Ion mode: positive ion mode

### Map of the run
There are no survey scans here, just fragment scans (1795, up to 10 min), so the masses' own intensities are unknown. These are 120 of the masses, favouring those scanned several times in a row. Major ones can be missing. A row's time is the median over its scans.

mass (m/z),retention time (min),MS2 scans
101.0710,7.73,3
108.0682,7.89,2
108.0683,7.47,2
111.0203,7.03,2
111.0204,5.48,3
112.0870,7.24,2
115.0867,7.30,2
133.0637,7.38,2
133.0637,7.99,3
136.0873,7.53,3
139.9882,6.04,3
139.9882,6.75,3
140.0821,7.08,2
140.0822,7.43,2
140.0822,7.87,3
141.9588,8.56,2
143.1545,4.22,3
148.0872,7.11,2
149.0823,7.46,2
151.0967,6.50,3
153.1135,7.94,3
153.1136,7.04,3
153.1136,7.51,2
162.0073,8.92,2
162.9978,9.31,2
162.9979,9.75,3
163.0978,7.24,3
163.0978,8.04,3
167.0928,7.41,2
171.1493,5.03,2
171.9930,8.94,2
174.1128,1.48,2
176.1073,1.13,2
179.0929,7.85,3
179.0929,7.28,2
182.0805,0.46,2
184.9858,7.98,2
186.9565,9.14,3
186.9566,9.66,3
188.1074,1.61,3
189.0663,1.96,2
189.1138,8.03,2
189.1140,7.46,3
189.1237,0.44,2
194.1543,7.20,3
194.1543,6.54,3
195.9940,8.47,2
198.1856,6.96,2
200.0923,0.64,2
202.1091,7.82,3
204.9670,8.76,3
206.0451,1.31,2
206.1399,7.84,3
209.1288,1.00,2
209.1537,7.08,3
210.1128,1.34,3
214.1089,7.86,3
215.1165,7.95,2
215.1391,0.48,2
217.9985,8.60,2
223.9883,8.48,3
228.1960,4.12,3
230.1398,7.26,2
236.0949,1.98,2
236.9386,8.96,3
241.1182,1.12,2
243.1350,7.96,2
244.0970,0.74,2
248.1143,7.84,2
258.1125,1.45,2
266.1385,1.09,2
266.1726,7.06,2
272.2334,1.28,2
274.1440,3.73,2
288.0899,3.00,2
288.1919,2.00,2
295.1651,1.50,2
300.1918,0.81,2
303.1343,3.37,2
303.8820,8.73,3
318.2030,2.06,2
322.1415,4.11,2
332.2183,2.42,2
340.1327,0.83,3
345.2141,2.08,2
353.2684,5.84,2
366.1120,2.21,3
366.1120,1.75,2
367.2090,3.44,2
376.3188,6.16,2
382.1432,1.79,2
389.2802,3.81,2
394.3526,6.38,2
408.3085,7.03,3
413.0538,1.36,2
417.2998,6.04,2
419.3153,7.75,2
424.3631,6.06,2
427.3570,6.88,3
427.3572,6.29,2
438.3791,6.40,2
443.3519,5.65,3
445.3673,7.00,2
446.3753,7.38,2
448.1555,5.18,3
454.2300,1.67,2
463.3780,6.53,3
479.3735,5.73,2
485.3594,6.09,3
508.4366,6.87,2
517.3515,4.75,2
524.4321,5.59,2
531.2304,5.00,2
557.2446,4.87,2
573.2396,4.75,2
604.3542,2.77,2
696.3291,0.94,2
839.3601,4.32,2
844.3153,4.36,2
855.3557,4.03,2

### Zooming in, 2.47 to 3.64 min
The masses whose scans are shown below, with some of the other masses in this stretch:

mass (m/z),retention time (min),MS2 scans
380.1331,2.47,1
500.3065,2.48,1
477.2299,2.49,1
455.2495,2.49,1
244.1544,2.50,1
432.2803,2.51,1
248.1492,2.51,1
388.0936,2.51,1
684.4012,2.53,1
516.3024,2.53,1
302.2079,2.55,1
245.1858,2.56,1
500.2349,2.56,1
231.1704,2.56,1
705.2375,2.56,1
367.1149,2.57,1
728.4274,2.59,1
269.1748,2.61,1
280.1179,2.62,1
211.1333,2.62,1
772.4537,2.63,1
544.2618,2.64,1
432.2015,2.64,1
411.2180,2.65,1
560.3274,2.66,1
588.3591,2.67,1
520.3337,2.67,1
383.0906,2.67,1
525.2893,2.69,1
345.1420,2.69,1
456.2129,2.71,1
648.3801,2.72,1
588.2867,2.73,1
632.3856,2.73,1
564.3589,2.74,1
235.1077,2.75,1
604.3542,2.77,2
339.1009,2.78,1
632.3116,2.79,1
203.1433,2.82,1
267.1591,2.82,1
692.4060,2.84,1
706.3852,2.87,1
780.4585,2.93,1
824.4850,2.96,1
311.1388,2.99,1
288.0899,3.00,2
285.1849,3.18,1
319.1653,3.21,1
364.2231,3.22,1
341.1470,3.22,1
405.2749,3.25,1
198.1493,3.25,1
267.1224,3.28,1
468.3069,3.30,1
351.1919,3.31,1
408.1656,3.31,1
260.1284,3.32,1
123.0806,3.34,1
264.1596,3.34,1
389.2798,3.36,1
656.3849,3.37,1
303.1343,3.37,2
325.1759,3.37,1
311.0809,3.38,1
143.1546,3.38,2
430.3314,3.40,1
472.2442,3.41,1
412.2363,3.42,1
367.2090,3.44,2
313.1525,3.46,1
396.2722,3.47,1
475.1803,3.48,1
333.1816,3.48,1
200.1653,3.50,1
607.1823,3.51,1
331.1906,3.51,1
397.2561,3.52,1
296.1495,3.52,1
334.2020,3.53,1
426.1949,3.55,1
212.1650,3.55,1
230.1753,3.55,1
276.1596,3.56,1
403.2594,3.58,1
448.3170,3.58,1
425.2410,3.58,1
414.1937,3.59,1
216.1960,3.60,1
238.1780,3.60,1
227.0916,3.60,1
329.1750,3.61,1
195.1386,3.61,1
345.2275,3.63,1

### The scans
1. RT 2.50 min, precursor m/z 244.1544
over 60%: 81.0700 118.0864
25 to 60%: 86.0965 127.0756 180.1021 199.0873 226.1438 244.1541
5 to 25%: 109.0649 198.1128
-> Ion formula C12H22NO4+; adduct and structure open.
Fragment ions:
- 81.0700: C6H9+
- 86.0965: C5H12N+
- 109.0649: C7H9O+
- 118.0864: C5H12NO2+
- 127.0756: C7H11O2+
- 180.1021: C10H14NO2+
- 198.1128: C10H16NO3+ loss of C2H6O
- 226.1438: C12H20NO3+ loss of H2O
- 244.1541: C12H22NO4+ precursor

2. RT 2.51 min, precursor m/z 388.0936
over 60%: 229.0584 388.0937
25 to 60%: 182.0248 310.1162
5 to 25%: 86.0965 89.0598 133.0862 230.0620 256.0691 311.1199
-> Likely formula C16H19N3O5S ([M+Na]+, ion C16H19N3NaO5S+).
Fragment ions:
- 86.0965: C5H12N+
- 89.0598: C4H9O2+
- 133.0862: C6H13O3+
- 229.0584: C10H10N2NaO3+
- 256.0691: C11H11N3NaO3+
- 310.1162: C15H17N3NaO3+ loss of CH2O2S
- 388.0937: C16H19N3NaO5S+ precursor
Ranked candidates for C16H19N3O5S [M+Na]+:
- amoxicillin diketopiperazine, CC1(C)SC(C2NC(=O)C(c3ccc(O)cc3)NC2=O)NC1C(=O)O 6%
- Amoxicillin, CC1(C)SC2C(NC(=O)C(N)c3ccc(O)cc3)C(=O)N2C1C(=O)O 4%
- other 90%

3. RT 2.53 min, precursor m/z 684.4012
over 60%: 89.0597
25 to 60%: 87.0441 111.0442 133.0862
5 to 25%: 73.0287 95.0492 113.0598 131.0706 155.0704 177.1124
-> Low-mass fragments fit 155.0704 C8H11O3+, 133.0862 C6H13O3+, 131.0706 C6H11O3+, 113.0598 C6H9O2+, 111.0442 C6H7O2+, 95.0492 C6H7O+, 89.0597 C4H9O2+, 87.0441 C4H7O2+, 73.0287 C3H5O2+. Commonly read as 133.0862 (polyethylene glycol unit), 89.0597 (polyethylene glycol unit), though other structures fit.

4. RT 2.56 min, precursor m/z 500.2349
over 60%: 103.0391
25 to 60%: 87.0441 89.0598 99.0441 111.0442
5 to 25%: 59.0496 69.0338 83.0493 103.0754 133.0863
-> Tentative formulas, best first: C20H38NO13+, score 0.42. Low-mass fragments fit 133.0863 C6H13O3+, 111.0442 C6H7O2+, 103.0754 C5H11O2+, 103.0391 C4H7O3+, 99.0441 C5H7O2+, 89.0598 C4H9O2+, 87.0441 C4H7O2+, 83.0493 C5H7O+, 69.0338 C4H5O+, 59.0496 C3H7O+. Commonly read as 133.0863 (polyethylene glycol unit), 89.0598 (polyethylene glycol unit), though other structures fit.

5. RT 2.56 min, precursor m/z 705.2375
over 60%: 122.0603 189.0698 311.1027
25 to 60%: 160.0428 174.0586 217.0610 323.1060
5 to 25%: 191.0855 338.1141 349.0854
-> Tentatively CC1(C)SC(CNC(=O)C(NC(=O)C(NC(=O)C(N)c2ccc(O)cc2)C2NC(C(=O)O)C(C)(C)S2)c2ccc(O)cc2)NC1C(=O)O or a related isomer (C31H40N6O9S2, [M+H]+). Likely class: Carboxylic acids and derivatives.
Fragment ions:
- 122.0603: C7H8NO+
- 160.0428: C6H10NO2S+
- 174.0586: C7H12NO2S+
- 323.1060: C15H19N2O4S+
Ranked candidates for C31H40N6O9S2 [M+H]+:
- CC1(C)SC(CNC(=O)C(NC(=O)C(NC(=O)C(N)c2ccc(O)cc2)C2NC(C(=O)O)C(C)(C)S2)c2ccc(O)cc2)NC1C(=O)O 38%
- other 62%

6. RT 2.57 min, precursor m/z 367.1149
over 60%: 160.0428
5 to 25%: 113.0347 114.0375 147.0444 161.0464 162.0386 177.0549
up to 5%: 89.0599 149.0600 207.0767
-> Tentative formulas, best first: C17H23N2O3S2+, score 0.12. Low-mass fragments fit 113.0347 C4H5N2O2+.

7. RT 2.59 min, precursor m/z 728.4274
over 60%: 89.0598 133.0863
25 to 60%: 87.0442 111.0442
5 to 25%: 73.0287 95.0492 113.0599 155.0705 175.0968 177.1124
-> Low-mass fragments fit 155.0705 C8H11O3+, 133.0863 C6H13O3+, 113.0599 C6H9O2+, 111.0442 C6H7O2+, 95.0492 C6H7O+, 89.0598 C4H9O2+, 87.0442 C4H7O2+, 73.0287 C3H5O2+. Commonly read as 133.0863 (polyethylene glycol unit), 89.0598 (polyethylene glycol unit), though other structures fit.

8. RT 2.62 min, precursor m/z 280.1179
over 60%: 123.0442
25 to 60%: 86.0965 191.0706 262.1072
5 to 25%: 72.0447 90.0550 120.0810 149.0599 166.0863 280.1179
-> Ion formula C14H18NO5+; adduct and structure open.
Fragment ions:
- 72.0447: C3H6NO+
- 86.0965: C5H12N+
- 90.0550: C3H8NO2+
- 120.0810: C8H10N+
- 123.0442: C7H7O2+
- 149.0599: C9H9O2+
- 166.0863: C9H12NO2+
- 191.0706: C11H11O3+ loss of C3H7NO2
- 262.1072: C14H16NO4+ loss of H2O
- 280.1179: C14H18NO5+ precursor

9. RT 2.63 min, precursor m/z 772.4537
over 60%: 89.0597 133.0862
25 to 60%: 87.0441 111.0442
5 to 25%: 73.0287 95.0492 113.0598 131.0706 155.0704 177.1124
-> Low-mass fragments fit 155.0704 C8H11O3+, 133.0862 C6H13O3+, 131.0706 C6H11O3+, 113.0598 C6H9O2+, 111.0442 C6H7O2+, 95.0492 C6H7O+, 89.0597 C4H9O2+, 87.0441 C4H7O2+, 73.0287 C3H5O2+. Commonly read as 133.0862 (polyethylene glycol unit), 89.0597 (polyethylene glycol unit), though other structures fit.

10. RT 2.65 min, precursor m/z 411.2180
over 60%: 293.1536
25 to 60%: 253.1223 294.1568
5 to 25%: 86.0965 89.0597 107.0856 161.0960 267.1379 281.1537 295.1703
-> Low-mass fragments fit 161.0960 C11H13O+, 107.0856 C8H11+, 89.0597 C4H9O2+, 86.0965 C5H12N+. Commonly read as 89.0597 (polyethylene glycol unit), 86.0965 (leucine or isoleucine immonium), though other structures fit.

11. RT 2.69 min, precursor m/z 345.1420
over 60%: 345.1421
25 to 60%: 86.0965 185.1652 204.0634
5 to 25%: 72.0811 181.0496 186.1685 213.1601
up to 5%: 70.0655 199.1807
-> Best ion formula, uncertain: C16H22N2NaO5+. Another ion of the same compound would help confirm this.
Fragment ions:
- 70.0655: C4H8N+
- 72.0811: C4H10N+
- 86.0965: C5H12N+
- 181.0496: C9H9O4+
- 204.0634: C9H11NNaO3+
- 345.1421: C16H22N2NaO5+ precursor

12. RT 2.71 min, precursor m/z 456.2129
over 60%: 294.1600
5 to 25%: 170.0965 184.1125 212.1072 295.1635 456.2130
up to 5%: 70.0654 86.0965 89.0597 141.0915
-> Best ion formula, uncertain: C24H30N3O6+. Another ion of the same compound would help confirm this.
Fragment ions:
- 170.0965: C12H12N+
- 184.1125: C13H14N+
- 212.1072: C14H14NO+
- 294.1600: C18H20N3O+
- 456.2130: C24H30N3O6+ precursor

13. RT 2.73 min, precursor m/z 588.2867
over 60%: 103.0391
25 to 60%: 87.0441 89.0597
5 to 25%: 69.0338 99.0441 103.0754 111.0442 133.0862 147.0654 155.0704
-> Best ion formula, uncertain: C24H46NO15+. Another ion of the same compound would help confirm this.
Fragment ions:
- 69.0338: C4H5O+
- 87.0441: C4H7O2+
- 89.0597: C4H9O2+
- 99.0441: C5H7O2+
- 103.0391: C4H7O3+
- 103.0754: C5H11O2+
- 111.0442: C6H7O2+
- 133.0862: C6H13O3+
- 147.0654: C6H11O4+
- 155.0704: C8H11O3+

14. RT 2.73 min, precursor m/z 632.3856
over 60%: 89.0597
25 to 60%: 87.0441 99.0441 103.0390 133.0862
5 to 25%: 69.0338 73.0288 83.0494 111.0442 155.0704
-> Best ion formula, uncertain: C28H58NO14+.
Fragment ions:
- 69.0338: C4H5O+
- 73.0288: C3H5O2+
- 83.0494: C5H7O+
- 87.0441: C4H7O2+
- 89.0597: C4H9O2+
- 99.0441: C5H7O2+
- 103.0390: C4H7O3+
- 111.0442: C6H7O2+
- 133.0862: C6H13O3+
- 155.0704: C8H11O3+

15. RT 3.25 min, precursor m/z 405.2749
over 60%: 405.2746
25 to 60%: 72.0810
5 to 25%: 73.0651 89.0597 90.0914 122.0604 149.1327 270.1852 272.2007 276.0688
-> Likely formula C23H36N2O4 ([M+H]+, ion C23H37N2O4+). Likely class: Steroids and steroid derivatives.
Fragment ions:
- 72.0810: C4H10N+
- 73.0651: C4H9O+
- 90.0914: C4H12NO+
- 122.0604: C7H8NO+
- 149.1327: C11H17+
- 270.1852: C18H24NO+
- 272.2007: C18H26NO+
- 405.2746: C23H37N2O4+ precursor

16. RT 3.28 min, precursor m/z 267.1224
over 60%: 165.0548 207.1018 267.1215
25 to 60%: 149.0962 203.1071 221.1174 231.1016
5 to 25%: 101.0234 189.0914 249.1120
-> Best ion formula, uncertain: C14H19O5+.
Fragment ions:
- 101.0234: C4H5O3+
- 149.0962: C10H13O+
- 165.0548: C9H9O3+
- 189.0914: C12H13O2+ loss of C2H6O3
- 203.1071: C13H15O2+ loss of CH2O2 + H2O
- 207.1018: C12H15O3+ loss of C2H4O2
- 221.1174: C13H17O3+ loss of CH2O2
- 231.1016: C14H15O3+ loss of 2 H2O
- 249.1120: C14H17O4+ loss of H2O
- 267.1215: C14H19O5+ precursor

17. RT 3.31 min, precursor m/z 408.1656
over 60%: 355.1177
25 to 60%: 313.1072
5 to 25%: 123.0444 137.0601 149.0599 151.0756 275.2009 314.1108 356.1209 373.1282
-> Ion formula C20H26NO8+; adduct and structure open.
Fragment ions:
- 123.0444: C7H7O2+
- 137.0601: C8H9O2+
- 149.0599: C9H9O2+
- 151.0756: C9H11O2+
- 313.1072: C18H17O5+
- 355.1177: C20H19O6+ loss of 2 H2O + NH3
- 373.1282: C20H21O7+ loss of H2O + NH3
Ranked candidates for C20H22O8 [M+NH4]+:
- COc1cc(CCC(=O)O)cc(-c2cc(CCC(=O)O)cc(OC)c2O)c1O 43%
- COc1ccc(-c2c(C(=O)O)cc(OC)c(OC)c2OC)c(CCC(=O)O)c1 5%
- other 52%

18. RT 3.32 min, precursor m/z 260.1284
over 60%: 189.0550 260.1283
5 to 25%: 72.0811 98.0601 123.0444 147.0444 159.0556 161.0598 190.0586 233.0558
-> Likely formula C15H17NO3 ([M+H]+, ion C15H18NO3+).
Fragment ions:
- 72.0811: C4H10N+
- 98.0601: C5H8NO+
- 123.0444: C7H7O2+
- 147.0444: C9H7O2+
- 161.0598: C10H9O2+ loss of C5H9NO
- 189.0550: C11H9O3+ loss of C4H9N
- 260.1283: C15H18NO3+ precursor
Ranked candidates for C15H17NO3 [M+H]+:
- O=C(C=CC=Cc1ccc(O)c(O)c1)N1CCCC1 (in silico) 23%
- other 77%

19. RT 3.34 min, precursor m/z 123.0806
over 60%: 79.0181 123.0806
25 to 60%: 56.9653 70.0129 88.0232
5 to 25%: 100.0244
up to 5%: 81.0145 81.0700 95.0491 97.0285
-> Likely formula C8H10O ([M+H]+, ion C8H11O+).
Fragment ions:
- 79.0181: C5H3O+ loss of C3H8
- 123.0806: C8H11O+ precursor

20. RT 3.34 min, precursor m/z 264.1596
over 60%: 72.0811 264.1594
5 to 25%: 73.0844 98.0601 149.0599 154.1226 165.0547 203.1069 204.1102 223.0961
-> Ion formula C15H22NO3+; adduct and structure open.
Fragment ions:
- 72.0811: C4H10N+
- 98.0601: C5H8NO+
- 149.0599: C9H9O2+
- 154.1226: C9H16NO+
- 165.0547: C9H9O3+ loss of C6H13N
- 203.1069: C13H15O2+ loss of C2H7NO
- 264.1594: C15H22NO3+ precursor

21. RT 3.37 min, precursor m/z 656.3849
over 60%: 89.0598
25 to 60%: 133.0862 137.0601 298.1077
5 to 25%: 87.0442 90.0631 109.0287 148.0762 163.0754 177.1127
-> Ion formula C30H58NO14+; adduct and structure open. Likely class: Phenol ethers.
Fragment ions:
- 87.0442: C4H7O2+
- 89.0598: C4H9O2+
- 109.0287: C6H5O2+
- 133.0862: C6H13O3+
- 137.0601: C8H9O2+
- 163.0754: C10H11O2+
- 177.1127: C8H17O4+
- 298.1077: C17H16NO4+

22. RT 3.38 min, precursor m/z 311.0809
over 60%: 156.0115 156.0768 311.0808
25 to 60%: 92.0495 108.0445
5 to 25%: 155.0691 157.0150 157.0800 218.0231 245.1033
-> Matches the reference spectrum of Sulfadimethoxine. Formula C12H14N4O4S, ion [M+H]+, structure COc1cc(NS(=O)(=O)c2ccc(N)cc2)nc(OC)n1. The isomer Sulfadoxine (COc1ncnc(NS(=O)(=O)c2ccc(N)cc2)c1OC) fits about as well.
Fragment ions:
- 92.0495: C6H6N+
- 108.0445: C6H6NO+
- 156.0115: C6H6NO2S+
- 156.0768: C6H10N3O2+
- 218.0231: C6H8N3O4S+ loss of C6H7N
- 245.1033: C12H13N4O2+ loss of H2O2S
- 311.0808: C12H15N4O4S+ precursor

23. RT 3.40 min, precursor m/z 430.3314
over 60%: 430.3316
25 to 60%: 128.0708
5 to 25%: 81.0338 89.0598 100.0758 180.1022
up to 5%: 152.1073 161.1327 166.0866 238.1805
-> Ion formula C27H44NO3+; adduct and structure open.
Fragment ions:
- 81.0338: C5H5O+
- 100.0758: C5H10NO+
- 128.0708: C6H10NO2+
- 152.1073: C9H14NO+
- 161.1327: C12H17+
- 166.0866: C9H12NO2+
- 180.1022: C10H14NO2+
- 238.1805: C14H24NO2+
- 430.3316: C27H44NO3+ precursor

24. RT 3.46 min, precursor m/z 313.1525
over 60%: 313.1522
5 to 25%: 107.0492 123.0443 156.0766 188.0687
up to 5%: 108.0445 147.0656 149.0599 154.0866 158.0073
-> Likely formula C16H22N2O3 ([M+Na]+, ion C16H22N2NaO3+).
Fragment ions:
- 107.0492: C7H7O+
- 108.0445: C6H6NO+
- 123.0443: C7H7O2+
- 149.0599: C9H9O2+
- 154.0866: C8H12NO2+
- 188.0687: C9H11NNaO2+
- 313.1522: C16H22N2NaO3+ precursor

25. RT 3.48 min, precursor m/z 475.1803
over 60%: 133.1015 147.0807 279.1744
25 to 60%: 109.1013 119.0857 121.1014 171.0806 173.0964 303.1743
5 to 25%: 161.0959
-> Low-mass fragments fit 161.0959 C11H13O+, 133.1015 C10H13+, 121.1014 C9H13+, 119.0857 C9H11+, 109.1013 C8H13+.

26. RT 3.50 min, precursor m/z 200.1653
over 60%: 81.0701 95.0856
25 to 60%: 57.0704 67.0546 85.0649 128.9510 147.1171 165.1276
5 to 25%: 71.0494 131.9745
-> Ion formula C11H22NO2+; adduct and structure open.
Fragment ions:
- 57.0704: C4H9+
- 67.0546: C5H7+
- 71.0494: C4H7O+
- 81.0701: C6H9+
- 85.0649: C5H9O+
- 95.0856: C7H11+
- 147.1171: C11H15+ loss of 2 H2O + NH3
- 165.1276: C11H17O+ loss of H2O + NH3

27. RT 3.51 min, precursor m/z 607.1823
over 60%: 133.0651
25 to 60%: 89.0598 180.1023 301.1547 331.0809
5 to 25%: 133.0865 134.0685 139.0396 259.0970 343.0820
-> Likely formula C32H30O12 ([M+H]+, ion C32H31O12+).
Fragment ions:
- 89.0598: C4H9O2+
- 133.0651: C9H9O+
- 133.0865: C6H13O3+
- 139.0396: C7H7O3+
- 259.0970: C15H15O4+
- 331.0809: C17H15O7+
- 343.0820: C18H15O7+

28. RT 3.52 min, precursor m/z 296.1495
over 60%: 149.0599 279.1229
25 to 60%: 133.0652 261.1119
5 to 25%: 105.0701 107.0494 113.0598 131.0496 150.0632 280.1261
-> Likely formula C15H18O5 ([M+NH4]+, ion C15H22NO5+).
Fragment ions:
- 105.0701: C8H9+
- 107.0494: C7H7O+
- 113.0598: C6H9O2+
- 131.0496: C9H7O+
- 133.0652: C9H9O+
- 149.0599: C9H9O2+
- 261.1119: C15H17O4+ loss of H2O + NH3
- 279.1229: C15H19O5+ loss of NH3
Ranked candidates for C15H18O5 [M+NH4]+:
- CC(CC(=O)CC(C)c1ccc(C(=O)O)cc1)C(=O)O (in silico) 12%
- other 88%

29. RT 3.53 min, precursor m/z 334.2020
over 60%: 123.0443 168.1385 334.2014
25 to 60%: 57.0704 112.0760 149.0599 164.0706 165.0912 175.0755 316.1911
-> Likely formula C19H27NO4 ([M+H]+, ion C19H28NO4+).
Fragment ions:
- 57.0704: C4H9+
- 112.0760: C6H10NO+
- 123.0443: C7H7O2+
- 149.0599: C9H9O2+
- 164.0706: C9H10NO2+
- 165.0912: C10H13O2+
- 168.1385: C10H18NO+
- 175.0755: C11H11O2+
- 316.1911: C19H26NO3+ loss of H2O
- 334.2014: C19H28NO4+ precursor
Ranked candidates for C19H27NO4 [M+H]+:
- CC(C)CNC(=O)C=CC=CCC(O)CCc1ccc(O)c(O)c1 (in silico) 17%
- other 83%

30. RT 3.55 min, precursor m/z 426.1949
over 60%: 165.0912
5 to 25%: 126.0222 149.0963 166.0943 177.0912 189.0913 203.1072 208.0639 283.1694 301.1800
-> Likely formula C21H31NO6S ([M+H]+, ion C21H32NO6S+).
Fragment ions:
- 126.0222: C2H8NO3S+
- 149.0963: C10H13O+
- 165.0912: C10H13O2+
- 177.0912: C11H13O2+
- 189.0913: C12H13O2+
- 203.1072: C13H15O2+
- 208.0639: C7H14NO4S+
- 283.1694: C19H23O2+
- 301.1800: C19H25O3+

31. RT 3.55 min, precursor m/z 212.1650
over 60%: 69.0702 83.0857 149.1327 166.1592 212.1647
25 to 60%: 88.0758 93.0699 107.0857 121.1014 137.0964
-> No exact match. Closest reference: Dodecanedioic acid, O=C(O)CCCCCCCCCCC(=O)O ([M+H-H2O]+ 213.1485), shifted by -0.9840 (+HN -O). That gives C12H22NO2+. The link is tentative.
Fragment ions:
- 69.0702: C5H9+
- 83.0857: C6H11+
- 88.0758: C4H10NO+
- 93.0699: C7H9+
- 107.0857: C8H11+
- 121.1014: C9H13+ loss of C3H9NO2
- 149.1327: C11H17+ loss of CH5NO2
- 166.1592: C11H20N+ loss of CH2O2
- 212.1647: C12H22NO2+ precursor

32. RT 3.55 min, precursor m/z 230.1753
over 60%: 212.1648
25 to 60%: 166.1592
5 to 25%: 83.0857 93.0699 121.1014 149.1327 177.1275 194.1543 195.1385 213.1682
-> Likely formula C12H23NO3 ([M+H]+, ion C12H24NO3+).
Fragment ions:
- 83.0857: C6H11+
- 93.0699: C7H9+
- 121.1014: C9H13+
- 149.1327: C11H17+
- 166.1592: C11H20N+ loss of CH2O2 + H2O
- 177.1275: C12H17O+ loss of 2 H2O + NH3
- 194.1543: C12H20NO+ loss of 2 H2O
- 195.1385: C12H19O2+ loss of H2O + NH3
- 212.1648: C12H22NO2+ loss of H2O
Ranked candidates for C12H23NO3 [M+H]+:
- 12-amino-12-oxododecanoic acid, NC(=O)CCCCCCCCCCC(=O)O (in silico) 21%
- other 79%

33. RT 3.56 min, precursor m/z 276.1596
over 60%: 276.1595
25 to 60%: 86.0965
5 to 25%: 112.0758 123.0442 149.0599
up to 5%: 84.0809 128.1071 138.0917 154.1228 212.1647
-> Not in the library, but it fragments like Piperanine (O=C(C=CCCc1ccc2c(c1)OCO2)N1CCCCC1) offset by -12.0000 = -C. So [M+H]+ of C16H21NO3. The scaffold is a hypothesis.
Fragment ions:
- 84.0809: C5H10N+
- 86.0965: C5H12N+
- 112.0758: C6H10NO+
- 123.0442: C7H7O2+
- 128.1071: C7H14NO+
- 138.0917: C8H12NO+
- 149.0599: C9H9O2+
- 154.1228: C9H16NO+
- 276.1595: C16H22NO3+ precursor

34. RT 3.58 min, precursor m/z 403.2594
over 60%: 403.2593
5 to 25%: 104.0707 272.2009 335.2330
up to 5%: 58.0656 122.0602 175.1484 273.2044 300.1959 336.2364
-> Tentatively Mandelicacidbenzylester, CC(C)(NC(=O)C1CCC2C3CCC4NC(=O)C=CC4(C)C3CCC12C)C(=O)O (C23H34N2O4, [M+H]+).
Fragment ions:
- 58.0656: C3H8N+
- 104.0707: C4H10NO2+
- 122.0602: C7H8NO+
- 175.1484: C13H19+
- 272.2009: C18H26NO+
- 300.1959: C19H26NO2+
- 335.2330: C19H31N2O3+ loss of C4H4O
- 403.2593: C23H35N2O4+ precursor
Ranked candidates for C23H34N2O4 [M+H]+:
- Mandelicacidbenzylester, CC(C)(NC(=O)C1CCC2C3CCC4NC(=O)C=CC4(C)C3CCC12C)C(=O)O 57%
- other 43%

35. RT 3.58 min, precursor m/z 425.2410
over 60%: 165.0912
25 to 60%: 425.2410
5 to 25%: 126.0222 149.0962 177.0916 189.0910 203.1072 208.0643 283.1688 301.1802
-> Elutes with scan 34, and the two masses fit one molecule, C23H34N2O4, as [M+H]+ there and [M+Na]+ here. Tentatively Mandelicacidbenzylester, CC(C)(NC(=O)C1CCC2C3CCC4NC(=O)C=CC4(C)C3CCC12C)C(=O)O (C23H34N2O4, [M+Na]+). Another ion of the same compound would help confirm this.
Fragment ions:
- 149.0962: C10H13O+
- 165.0912: C10H13O2+
- 177.0916: C11H13O2+
- 189.0910: C12H13O2+
- 203.1072: C13H15O2+
- 283.1688: C19H23O2+
- 301.1802: C19H25O3+
- 425.2410: C23H34N2NaO4+ precursor

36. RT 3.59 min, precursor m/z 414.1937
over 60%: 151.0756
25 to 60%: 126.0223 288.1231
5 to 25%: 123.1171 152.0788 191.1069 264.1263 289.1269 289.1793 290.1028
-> Likely formula C20H31NO6S ([M+H]+, ion C20H32NO6S+).
Fragment ions:
- 123.1171: C9H15+
- 126.0223: C2H8NO3S+
- 151.0756: C9H11O2+
- 191.1069: C12H15O2+
- 264.1263: C11H22NO4S+
- 289.1793: C18H25O3+
Ranked candidates for C20H31NO6S [M+H]+:
- Cc1c(O)cc2c(c1C)OC(C)(CCCC(C)C(=O)NCCS(=O)(=O)O)CC2 (in silico) 17%
- other 83%

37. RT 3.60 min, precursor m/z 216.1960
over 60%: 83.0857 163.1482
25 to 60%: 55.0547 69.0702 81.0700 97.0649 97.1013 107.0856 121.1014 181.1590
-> Ion formula C12H26NO2+; adduct and structure open.
Fragment ions:
- 55.0547: C4H7+
- 69.0702: C5H9+
- 81.0700: C6H9+
- 83.0857: C6H11+
- 97.0649: C6H9O+
- 97.1013: C7H13+
- 107.0856: C8H11+
- 121.1014: C9H13+
- 163.1482: C12H19+ loss of 2 H2O + NH3
- 181.1590: C12H21O+ loss of H2O + NH3

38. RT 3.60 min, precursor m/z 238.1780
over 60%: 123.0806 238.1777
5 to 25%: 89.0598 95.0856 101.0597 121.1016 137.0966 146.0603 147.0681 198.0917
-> Ion formula C12H25NNaO2+; adduct and structure open. Another ion of the same compound would help confirm this.
Fragment ions:
- 95.0856: C7H11+
- 101.0597: C5H9O2+
- 121.1016: C9H13+
- 123.0806: C8H11O+
- 137.0966: C9H13O+
- 238.1777: C12H25NNaO2+ precursor

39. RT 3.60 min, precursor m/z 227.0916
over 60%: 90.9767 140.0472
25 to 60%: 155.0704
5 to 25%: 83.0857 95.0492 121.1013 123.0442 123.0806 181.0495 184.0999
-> Likely formula C11H14O5 ([M+H]+, ion C11H15O5+). Likely class: Benzene and substituted derivatives.
Fragment ions:
- 83.0857: C6H11+
- 95.0492: C6H7O+
- 121.1013: C9H13+
- 123.0442: C7H7O2+
- 123.0806: C8H11O+
- 140.0472: C7H8O3+•
- 155.0704: C8H11O3+ loss of C3H4O2
- 181.0495: C9H9O4+ loss of C2H6O
Ranked candidates for C11H14O5 [M+H]+:
- ethyl 4-hydroxy-3,5-dimethoxybenzoate, CCOC(=O)c1cc(OC)c(O)c(OC)c1 48%
- other 52%

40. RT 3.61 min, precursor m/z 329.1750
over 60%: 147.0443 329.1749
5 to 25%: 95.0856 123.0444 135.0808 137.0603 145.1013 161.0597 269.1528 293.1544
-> Ion formula C20H25O4+; adduct and structure open.
Fragment ions:
- 95.0856: C7H11+
- 123.0444: C7H7O2+
- 135.0808: C9H11O+
- 137.0603: C8H9O2+
- 145.1013: C11H13+
- 147.0443: C9H7O2+
- 161.0597: C10H9O2+
- 293.1544: C20H21O2+ loss of 2 H2O
- 329.1749: C20H25O4+ precursor

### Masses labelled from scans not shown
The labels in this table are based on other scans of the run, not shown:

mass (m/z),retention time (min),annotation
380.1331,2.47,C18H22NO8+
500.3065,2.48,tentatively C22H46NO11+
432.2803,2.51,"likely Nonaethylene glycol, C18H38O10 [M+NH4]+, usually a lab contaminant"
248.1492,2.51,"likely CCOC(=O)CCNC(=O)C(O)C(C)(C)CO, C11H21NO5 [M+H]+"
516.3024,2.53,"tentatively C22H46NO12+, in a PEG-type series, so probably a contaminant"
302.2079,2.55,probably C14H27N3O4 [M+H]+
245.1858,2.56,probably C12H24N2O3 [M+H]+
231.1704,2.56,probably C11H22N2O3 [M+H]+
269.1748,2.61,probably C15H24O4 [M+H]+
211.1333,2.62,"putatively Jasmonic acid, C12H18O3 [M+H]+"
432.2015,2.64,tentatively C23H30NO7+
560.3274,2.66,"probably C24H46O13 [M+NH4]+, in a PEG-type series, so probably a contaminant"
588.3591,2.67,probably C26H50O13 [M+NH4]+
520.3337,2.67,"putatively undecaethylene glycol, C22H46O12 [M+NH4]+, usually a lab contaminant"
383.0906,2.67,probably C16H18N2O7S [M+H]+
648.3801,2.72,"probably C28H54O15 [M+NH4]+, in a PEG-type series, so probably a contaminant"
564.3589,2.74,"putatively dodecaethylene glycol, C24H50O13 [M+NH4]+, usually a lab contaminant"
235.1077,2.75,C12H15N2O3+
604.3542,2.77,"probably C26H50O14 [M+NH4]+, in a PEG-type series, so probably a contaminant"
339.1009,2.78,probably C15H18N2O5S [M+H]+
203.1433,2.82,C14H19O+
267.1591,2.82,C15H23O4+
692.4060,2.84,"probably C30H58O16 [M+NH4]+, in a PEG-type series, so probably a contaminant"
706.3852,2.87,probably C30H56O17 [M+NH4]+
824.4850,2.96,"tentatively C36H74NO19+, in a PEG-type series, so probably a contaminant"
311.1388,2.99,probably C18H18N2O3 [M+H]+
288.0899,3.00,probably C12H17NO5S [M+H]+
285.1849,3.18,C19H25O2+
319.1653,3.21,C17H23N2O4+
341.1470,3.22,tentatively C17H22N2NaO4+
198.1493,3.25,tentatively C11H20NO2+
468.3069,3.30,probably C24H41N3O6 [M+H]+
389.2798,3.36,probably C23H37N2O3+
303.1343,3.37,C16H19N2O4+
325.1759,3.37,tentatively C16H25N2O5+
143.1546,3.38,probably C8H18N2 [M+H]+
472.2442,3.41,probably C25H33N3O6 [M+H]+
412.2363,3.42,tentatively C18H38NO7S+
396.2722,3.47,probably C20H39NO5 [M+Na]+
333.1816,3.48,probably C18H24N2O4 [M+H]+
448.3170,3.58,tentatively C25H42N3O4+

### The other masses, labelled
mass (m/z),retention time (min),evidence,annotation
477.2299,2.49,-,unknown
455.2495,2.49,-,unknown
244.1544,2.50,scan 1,C12H22NO4+
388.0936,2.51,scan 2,probably C16H19N3O5S [M+Na]+
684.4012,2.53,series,"probably an ethoxylated polymer, in a series with steps of C2H4O"
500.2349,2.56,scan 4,unknown
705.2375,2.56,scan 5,"tentatively CC1(C)SC(CNC(=O)C(NC(=O)C(NC(=O)C(N)c2ccc(O)cc2)C2NC(C(=O)O)C(C)(C)S2)c2ccc(O)cc2)NC1C(=O)O or an isomer, C31H40N6O9S2 [M+H]+"
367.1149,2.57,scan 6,unknown
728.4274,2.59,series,"probably an ethoxylated polymer, in a series with steps of C2H4O"
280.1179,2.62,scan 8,C14H18NO5+
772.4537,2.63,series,"probably an ethoxylated polymer, in a series with steps of C2H4O"
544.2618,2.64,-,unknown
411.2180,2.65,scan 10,unknown
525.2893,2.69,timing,"probably [M+Na]+ of the molecule that gives 520.3337 (putatively undecaethylene glycol), usually a lab contaminant"
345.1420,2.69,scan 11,tentatively C16H22N2NaO5+
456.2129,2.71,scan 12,tentatively C24H30N3O6+
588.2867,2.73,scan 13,tentatively C24H46NO15+
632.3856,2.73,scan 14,tentatively C28H58NO14+
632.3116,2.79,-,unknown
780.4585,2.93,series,"probably an ethoxylated polymer, in a series with steps of C2H4O"
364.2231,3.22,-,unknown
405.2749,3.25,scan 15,probably C23H36N2O4 [M+H]+
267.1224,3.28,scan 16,tentatively C14H19O5+
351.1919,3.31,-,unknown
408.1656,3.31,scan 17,C20H26NO8+
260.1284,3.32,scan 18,probably C15H17NO3 [M+H]+
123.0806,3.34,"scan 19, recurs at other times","probably C8H10O [M+H]+ (perhaps background, or a peak's tail)"
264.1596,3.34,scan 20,C15H22NO3+
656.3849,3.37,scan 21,C30H58NO14+
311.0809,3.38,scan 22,"putatively Sulfadimethoxine or an isomer, C12H14N4O4S [M+H]+, often an added standard"
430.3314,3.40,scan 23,C27H44NO3+
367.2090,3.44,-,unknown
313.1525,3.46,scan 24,probably C16H22N2O3 [M+Na]+
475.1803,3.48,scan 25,unknown
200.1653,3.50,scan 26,C11H22NO2+
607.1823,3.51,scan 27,probably C32H30O12 [M+H]+
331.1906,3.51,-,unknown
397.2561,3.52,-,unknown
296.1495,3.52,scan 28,probably C15H18O5 [M+NH4]+
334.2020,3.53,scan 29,probably C19H27NO4 [M+H]+
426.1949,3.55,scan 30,probably C21H31NO6S [M+H]+
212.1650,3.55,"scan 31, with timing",probably [M+H-H2O]+ of the molecule that gives 230.1753 (C12H23NO3)
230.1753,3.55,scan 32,probably C12H23NO3 [M+H]+
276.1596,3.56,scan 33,probably C16H21NO3 [M+H]+
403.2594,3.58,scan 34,"tentatively Mandelicacidbenzylester, C23H34N2O4 [M+H]+"
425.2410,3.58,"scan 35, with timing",probably [M+Na]+ of the molecule that gives 403.2594 (tentatively Mandelicacidbenzylester)
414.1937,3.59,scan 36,probably C20H31NO6S [M+H]+
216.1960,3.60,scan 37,C12H26NO2+
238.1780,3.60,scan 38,probably C12H25NNaO2+
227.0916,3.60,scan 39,probably C11H14O5 [M+H]+
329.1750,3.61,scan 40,C20H25O4+
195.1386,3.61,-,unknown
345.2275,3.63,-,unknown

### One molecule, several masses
- At 2.67 min, 2 masses probably come from one molecule, putatively undecaethylene glycol (C22H46O12), usually a lab contaminant: 520.3337 [M+NH4]+ and 525.2893 [M+Na]+.
- At 3.55 min, 2 masses probably come from one molecule, C12H23NO3: 230.1753 [M+H]+ and 212.1650 [M+H-H2O]+.
- At 3.58 min, 2 masses probably come from one molecule, tentatively Mandelicacidbenzylester (C23H34N2O4): 403.2594 [M+H]+ and 425.2410 [M+Na]+.